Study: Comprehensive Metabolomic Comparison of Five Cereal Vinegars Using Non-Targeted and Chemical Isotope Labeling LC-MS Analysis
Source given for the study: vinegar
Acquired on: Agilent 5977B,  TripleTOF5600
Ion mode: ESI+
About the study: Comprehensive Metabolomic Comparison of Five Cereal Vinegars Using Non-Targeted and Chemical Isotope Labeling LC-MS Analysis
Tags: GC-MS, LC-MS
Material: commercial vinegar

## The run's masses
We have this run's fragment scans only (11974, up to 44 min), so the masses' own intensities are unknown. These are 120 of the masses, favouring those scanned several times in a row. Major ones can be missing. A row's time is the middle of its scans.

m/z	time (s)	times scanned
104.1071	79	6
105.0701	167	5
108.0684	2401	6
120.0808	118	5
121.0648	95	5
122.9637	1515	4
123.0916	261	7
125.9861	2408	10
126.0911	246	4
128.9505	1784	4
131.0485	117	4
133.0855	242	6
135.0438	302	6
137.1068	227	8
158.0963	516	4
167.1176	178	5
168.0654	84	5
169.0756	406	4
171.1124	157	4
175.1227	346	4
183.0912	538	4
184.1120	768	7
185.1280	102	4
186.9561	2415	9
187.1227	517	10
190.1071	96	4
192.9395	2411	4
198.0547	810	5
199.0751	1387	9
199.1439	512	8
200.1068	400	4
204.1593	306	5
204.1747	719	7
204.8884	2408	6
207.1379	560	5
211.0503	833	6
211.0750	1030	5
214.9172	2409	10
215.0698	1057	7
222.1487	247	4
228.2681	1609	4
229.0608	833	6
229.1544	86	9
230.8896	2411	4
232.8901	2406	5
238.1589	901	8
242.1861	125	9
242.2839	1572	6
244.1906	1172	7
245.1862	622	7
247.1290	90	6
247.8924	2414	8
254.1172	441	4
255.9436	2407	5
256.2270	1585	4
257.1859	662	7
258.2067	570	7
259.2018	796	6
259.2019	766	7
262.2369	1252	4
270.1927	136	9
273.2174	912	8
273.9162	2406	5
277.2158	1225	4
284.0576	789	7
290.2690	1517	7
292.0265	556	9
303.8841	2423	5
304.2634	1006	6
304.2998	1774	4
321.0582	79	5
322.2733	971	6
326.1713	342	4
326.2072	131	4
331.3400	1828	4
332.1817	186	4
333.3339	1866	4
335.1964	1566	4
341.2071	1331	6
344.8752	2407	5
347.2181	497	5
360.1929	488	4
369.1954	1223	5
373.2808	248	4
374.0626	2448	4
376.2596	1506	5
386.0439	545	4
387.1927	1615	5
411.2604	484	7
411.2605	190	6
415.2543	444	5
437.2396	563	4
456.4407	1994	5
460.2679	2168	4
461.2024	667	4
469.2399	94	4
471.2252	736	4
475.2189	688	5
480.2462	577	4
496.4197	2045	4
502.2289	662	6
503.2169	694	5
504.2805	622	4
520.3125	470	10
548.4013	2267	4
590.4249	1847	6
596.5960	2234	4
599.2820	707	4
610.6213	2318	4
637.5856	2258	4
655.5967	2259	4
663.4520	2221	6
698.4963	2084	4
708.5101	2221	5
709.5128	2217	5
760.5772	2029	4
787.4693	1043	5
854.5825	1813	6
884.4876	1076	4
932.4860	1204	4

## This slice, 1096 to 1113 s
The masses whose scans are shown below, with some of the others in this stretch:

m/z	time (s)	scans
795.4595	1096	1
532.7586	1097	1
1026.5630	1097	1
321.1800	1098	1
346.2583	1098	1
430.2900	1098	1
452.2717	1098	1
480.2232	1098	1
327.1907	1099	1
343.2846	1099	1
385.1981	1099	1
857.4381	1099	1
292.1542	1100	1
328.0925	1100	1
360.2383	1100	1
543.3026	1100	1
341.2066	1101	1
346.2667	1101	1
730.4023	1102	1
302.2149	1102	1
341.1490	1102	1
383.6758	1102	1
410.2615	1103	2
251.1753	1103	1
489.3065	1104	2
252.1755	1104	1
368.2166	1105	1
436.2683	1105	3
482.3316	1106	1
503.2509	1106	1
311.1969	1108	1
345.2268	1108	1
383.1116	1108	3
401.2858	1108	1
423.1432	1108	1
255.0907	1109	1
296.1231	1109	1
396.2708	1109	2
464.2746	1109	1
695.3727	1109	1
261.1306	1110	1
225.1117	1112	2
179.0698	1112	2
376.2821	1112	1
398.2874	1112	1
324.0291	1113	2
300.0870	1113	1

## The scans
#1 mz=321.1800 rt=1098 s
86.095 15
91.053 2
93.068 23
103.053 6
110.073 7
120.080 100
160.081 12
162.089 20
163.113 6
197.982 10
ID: Peaks explained: 120.080 C8H10N+, 86.095 C5H12N+. Likely formula C17H24N2O4 ([M+H]+, ion C17H25N2O4+). Likely class: Carboxylic acids and derivatives.
Possible structures for C17H24N2O4 [M+H]+ (probability): CC(=O)NC(Cc1ccccc1)C(=O)NC(CC(C)C)C(=O)O 0.49; CC(=O)NC(CC(C)C)C(=O)NC(Cc1ccccc1)C(=O)O 0.07; something else 0.44

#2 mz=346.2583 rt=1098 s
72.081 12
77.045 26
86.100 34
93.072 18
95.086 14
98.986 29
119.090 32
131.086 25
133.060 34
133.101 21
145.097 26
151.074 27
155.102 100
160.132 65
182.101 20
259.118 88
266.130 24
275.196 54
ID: Ion formula probably C18H36NO5+. This spectrum alone may not be enough to confirm it. Some main peaks are unassigned, so the spectrum may be mixed.

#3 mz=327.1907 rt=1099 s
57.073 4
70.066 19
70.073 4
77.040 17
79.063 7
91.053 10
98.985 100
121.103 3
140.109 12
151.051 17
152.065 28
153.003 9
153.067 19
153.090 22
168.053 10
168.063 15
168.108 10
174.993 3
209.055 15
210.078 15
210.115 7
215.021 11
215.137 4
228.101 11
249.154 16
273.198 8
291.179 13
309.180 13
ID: Losses from the precursor: H2O to 309.180. Ion formula probably C16H27N2O5+. This spectrum alone may not be enough to confirm it. Some main peaks are unassigned, so the spectrum may be mixed.

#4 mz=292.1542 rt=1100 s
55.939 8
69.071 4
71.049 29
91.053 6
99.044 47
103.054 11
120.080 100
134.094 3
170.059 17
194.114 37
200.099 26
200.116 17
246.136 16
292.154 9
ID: By mass alone: 120.080 C8H10N+, 103.054 C8H7+. No confident formula. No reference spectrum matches.

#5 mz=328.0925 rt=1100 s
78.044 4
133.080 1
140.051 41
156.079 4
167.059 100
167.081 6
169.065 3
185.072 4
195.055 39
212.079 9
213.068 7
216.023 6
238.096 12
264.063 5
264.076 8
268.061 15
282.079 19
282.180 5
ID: Fragment formulas: 195.055 C12H7N2O+, 140.051 C10H6N+. Likely formula C16H13N3O5 ([M+H]+, ion C16H14N3O5+).

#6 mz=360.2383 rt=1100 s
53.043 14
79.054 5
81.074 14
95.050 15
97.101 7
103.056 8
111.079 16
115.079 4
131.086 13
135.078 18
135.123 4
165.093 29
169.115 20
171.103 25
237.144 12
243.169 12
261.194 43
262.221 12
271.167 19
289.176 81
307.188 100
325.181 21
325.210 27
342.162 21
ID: Fragments: 171.103 C9H15O3+, 131.086 C10H11+, 97.101 C7H13+, 95.050 C6H7O+, 79.054 C6H7+. Ion formula probably C18H34NO6+.

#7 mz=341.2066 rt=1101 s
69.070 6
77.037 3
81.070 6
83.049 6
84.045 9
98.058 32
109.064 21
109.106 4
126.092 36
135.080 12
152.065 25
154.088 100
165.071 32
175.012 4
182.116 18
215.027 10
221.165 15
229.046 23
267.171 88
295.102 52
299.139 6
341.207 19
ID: By mass alone: 126.092 C7H12NO+, 84.045 C4H6NO+, 81.070 C6H9+, 69.070 C5H9+. No confident formula. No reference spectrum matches.

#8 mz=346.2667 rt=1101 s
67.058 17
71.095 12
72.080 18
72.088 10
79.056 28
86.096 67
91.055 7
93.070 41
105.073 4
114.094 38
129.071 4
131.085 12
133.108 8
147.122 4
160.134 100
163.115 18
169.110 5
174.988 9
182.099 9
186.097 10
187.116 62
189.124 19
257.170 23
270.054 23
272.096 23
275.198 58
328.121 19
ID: By mass alone: 93.070 C7H9+, 91.055 C7H7+, 86.096 C5H12N+. No confident formula. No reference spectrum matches.

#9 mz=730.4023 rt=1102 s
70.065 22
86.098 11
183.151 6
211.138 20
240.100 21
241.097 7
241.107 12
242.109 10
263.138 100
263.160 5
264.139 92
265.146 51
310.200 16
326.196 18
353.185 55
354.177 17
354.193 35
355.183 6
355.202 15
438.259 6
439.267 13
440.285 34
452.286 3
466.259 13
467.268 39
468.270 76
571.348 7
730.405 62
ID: Ion formula probably C36H54N7O9+. What was isolated is the M+2 isotope of that ion.

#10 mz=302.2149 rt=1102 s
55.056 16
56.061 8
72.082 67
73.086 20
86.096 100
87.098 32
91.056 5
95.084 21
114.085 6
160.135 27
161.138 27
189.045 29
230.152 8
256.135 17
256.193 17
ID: By mass alone: 86.096 C5H12N+, 72.082 C4H10N+. No confident formula. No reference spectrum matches.

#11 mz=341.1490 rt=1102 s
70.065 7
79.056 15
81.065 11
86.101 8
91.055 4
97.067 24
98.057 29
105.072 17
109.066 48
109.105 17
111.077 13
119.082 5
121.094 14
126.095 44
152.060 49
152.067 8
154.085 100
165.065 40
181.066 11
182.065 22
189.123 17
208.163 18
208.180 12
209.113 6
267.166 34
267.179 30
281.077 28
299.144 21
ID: By mass alone: 109.066 C7H9O+, 70.065 C4H8N+. No confident formula. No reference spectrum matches.

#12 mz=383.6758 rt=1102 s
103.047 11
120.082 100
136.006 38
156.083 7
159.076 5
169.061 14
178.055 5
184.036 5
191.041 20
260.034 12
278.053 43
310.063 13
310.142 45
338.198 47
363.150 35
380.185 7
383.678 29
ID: By mass alone: 169.061 C7H9N2O3+, 120.082 C8H10N+. No confident formula. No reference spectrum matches.

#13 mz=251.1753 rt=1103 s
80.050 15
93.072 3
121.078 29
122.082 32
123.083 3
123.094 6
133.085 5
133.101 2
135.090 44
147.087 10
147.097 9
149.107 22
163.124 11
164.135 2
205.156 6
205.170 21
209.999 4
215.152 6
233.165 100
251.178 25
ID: Losses from the precursor: H2O to 233.165, CH2O2 to 205.170. By mass alone: 149.107 C9H13N2+, 80.050 C5H6N+. No confident formula. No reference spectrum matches.

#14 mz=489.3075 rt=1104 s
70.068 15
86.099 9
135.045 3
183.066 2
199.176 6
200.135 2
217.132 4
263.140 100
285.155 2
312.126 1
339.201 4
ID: Fragments: 339.201 C16H27N4O4+, 263.140 C14H19N2O3+. Likely formula C26H40N4O5 ([M+H]+, ion C26H41N4O5+). Likely class: Polypeptides.
Possible structures for C26H40N4O5 [M+H]+ (probability): CCC(C)C(NC(=O)C(N)CC(C)C)C(=O)N1CCCC1C(=O)NC(Cc1ccccc1)C(=O)O (in silico) 0.07; CC(C)CC(N)C(=O)NC(CC(C)C)C(=O)N1CCCC1C(=O)NC(Cc1ccccc1)C(=O)O (in silico) 0.05; CCC(C)C(N)C(=O)NC(C(=O)N1CCCC1C(=O)NC(Cc1ccccc1)C(=O)O)C(C)CC (in silico) 0.04; CCC(C)C(N)C(=O)NC(CC(C)C)C(=O)N1CCCC1C(=O)NC(Cc1ccccc1)C(=O)O (in silico) 0.03; something else 0.81

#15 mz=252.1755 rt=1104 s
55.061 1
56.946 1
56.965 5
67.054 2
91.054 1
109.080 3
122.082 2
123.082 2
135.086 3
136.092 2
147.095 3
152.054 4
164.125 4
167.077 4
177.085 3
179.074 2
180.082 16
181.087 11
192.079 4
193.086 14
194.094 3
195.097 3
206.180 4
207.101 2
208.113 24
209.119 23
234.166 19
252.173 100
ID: Losses from the precursor: H2O to 234.166. By mass alone: 91.054 C7H7+, 67.054 C5H7+. No confident formula. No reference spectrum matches.

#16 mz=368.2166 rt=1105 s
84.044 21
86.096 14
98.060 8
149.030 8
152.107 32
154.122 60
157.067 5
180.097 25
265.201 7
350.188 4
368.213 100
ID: By mass alone: 86.096 C5H12N+, 84.044 C4H6NO+. Tentative formulas, best first: C18H30N3O5+ 0.39. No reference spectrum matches.

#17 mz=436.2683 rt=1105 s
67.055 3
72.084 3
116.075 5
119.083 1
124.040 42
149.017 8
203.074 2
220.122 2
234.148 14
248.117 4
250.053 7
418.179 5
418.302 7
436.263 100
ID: By mass alone: 124.040 C6H6NO2+, 67.055 C5H7+. No confident formula. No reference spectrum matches.

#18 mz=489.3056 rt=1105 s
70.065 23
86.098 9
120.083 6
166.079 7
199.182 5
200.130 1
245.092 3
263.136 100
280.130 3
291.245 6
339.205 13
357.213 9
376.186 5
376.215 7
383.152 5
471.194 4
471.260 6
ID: Likely formula C26H40N4O5 ([M+H]+, ion C26H41N4O5+). Likely class: Polypeptides. This scan alone may not settle the call.
Possible structures for C26H40N4O5 [M+H]+ (probability): CCC(C)C(NC(=O)C(N)CC(C)C)C(=O)N1CCCC1C(=O)NC(Cc1ccccc1)C(=O)O (in silico) 0.07; CC(C)CC(N)C(=O)NC(CC(C)C)C(=O)N1CCCC1C(=O)NC(Cc1ccccc1)C(=O)O (in silico) 0.04; CCC(C)C(N)C(=O)NC(C(=O)N1CCCC1C(=O)NC(Cc1ccccc1)C(=O)O)C(C)CC (in silico) 0.04; something else 0.85

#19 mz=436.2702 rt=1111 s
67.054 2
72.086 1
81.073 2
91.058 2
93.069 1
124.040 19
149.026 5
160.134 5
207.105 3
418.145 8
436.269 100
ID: By mass alone: 160.134 C8H18NO2+, 124.040 C6H6NO2+, 93.069 C7H9+, 67.054 C5H7+. No confident formula. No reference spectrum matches.

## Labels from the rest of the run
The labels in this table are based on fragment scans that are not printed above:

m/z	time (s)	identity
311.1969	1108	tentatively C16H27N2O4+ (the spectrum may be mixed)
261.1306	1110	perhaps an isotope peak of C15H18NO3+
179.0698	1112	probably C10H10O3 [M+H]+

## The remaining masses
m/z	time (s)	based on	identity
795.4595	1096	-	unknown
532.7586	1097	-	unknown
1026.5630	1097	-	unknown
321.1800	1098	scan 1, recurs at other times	probably C17H24N2O4 [M+H]+ (perhaps background, or a peak's tail)
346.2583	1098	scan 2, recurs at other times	tentatively C18H36NO5+ (the spectrum may be mixed) (perhaps background, or a peak's tail)
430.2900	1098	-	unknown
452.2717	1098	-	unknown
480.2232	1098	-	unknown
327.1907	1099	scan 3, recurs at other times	tentatively C16H27N2O5+ (the spectrum may be mixed) (perhaps background, or a peak's tail)
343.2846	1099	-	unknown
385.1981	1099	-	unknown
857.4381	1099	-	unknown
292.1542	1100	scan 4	unknown
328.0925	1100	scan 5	probably C16H13N3O5 [M+H]+
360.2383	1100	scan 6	tentatively C18H34NO6+
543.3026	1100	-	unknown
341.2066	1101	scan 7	unknown
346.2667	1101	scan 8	unknown
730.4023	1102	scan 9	perhaps an isotope peak of C36H54N7O9+
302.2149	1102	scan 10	unknown
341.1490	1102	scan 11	unknown
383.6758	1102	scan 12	unknown
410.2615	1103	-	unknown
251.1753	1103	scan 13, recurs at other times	unknown (perhaps background, or a peak's tail)
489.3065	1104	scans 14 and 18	probably C26H40N4O5 [M+H]+
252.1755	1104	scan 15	unknown
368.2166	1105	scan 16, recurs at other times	unknown (perhaps background, or a peak's tail)
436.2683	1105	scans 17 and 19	unknown
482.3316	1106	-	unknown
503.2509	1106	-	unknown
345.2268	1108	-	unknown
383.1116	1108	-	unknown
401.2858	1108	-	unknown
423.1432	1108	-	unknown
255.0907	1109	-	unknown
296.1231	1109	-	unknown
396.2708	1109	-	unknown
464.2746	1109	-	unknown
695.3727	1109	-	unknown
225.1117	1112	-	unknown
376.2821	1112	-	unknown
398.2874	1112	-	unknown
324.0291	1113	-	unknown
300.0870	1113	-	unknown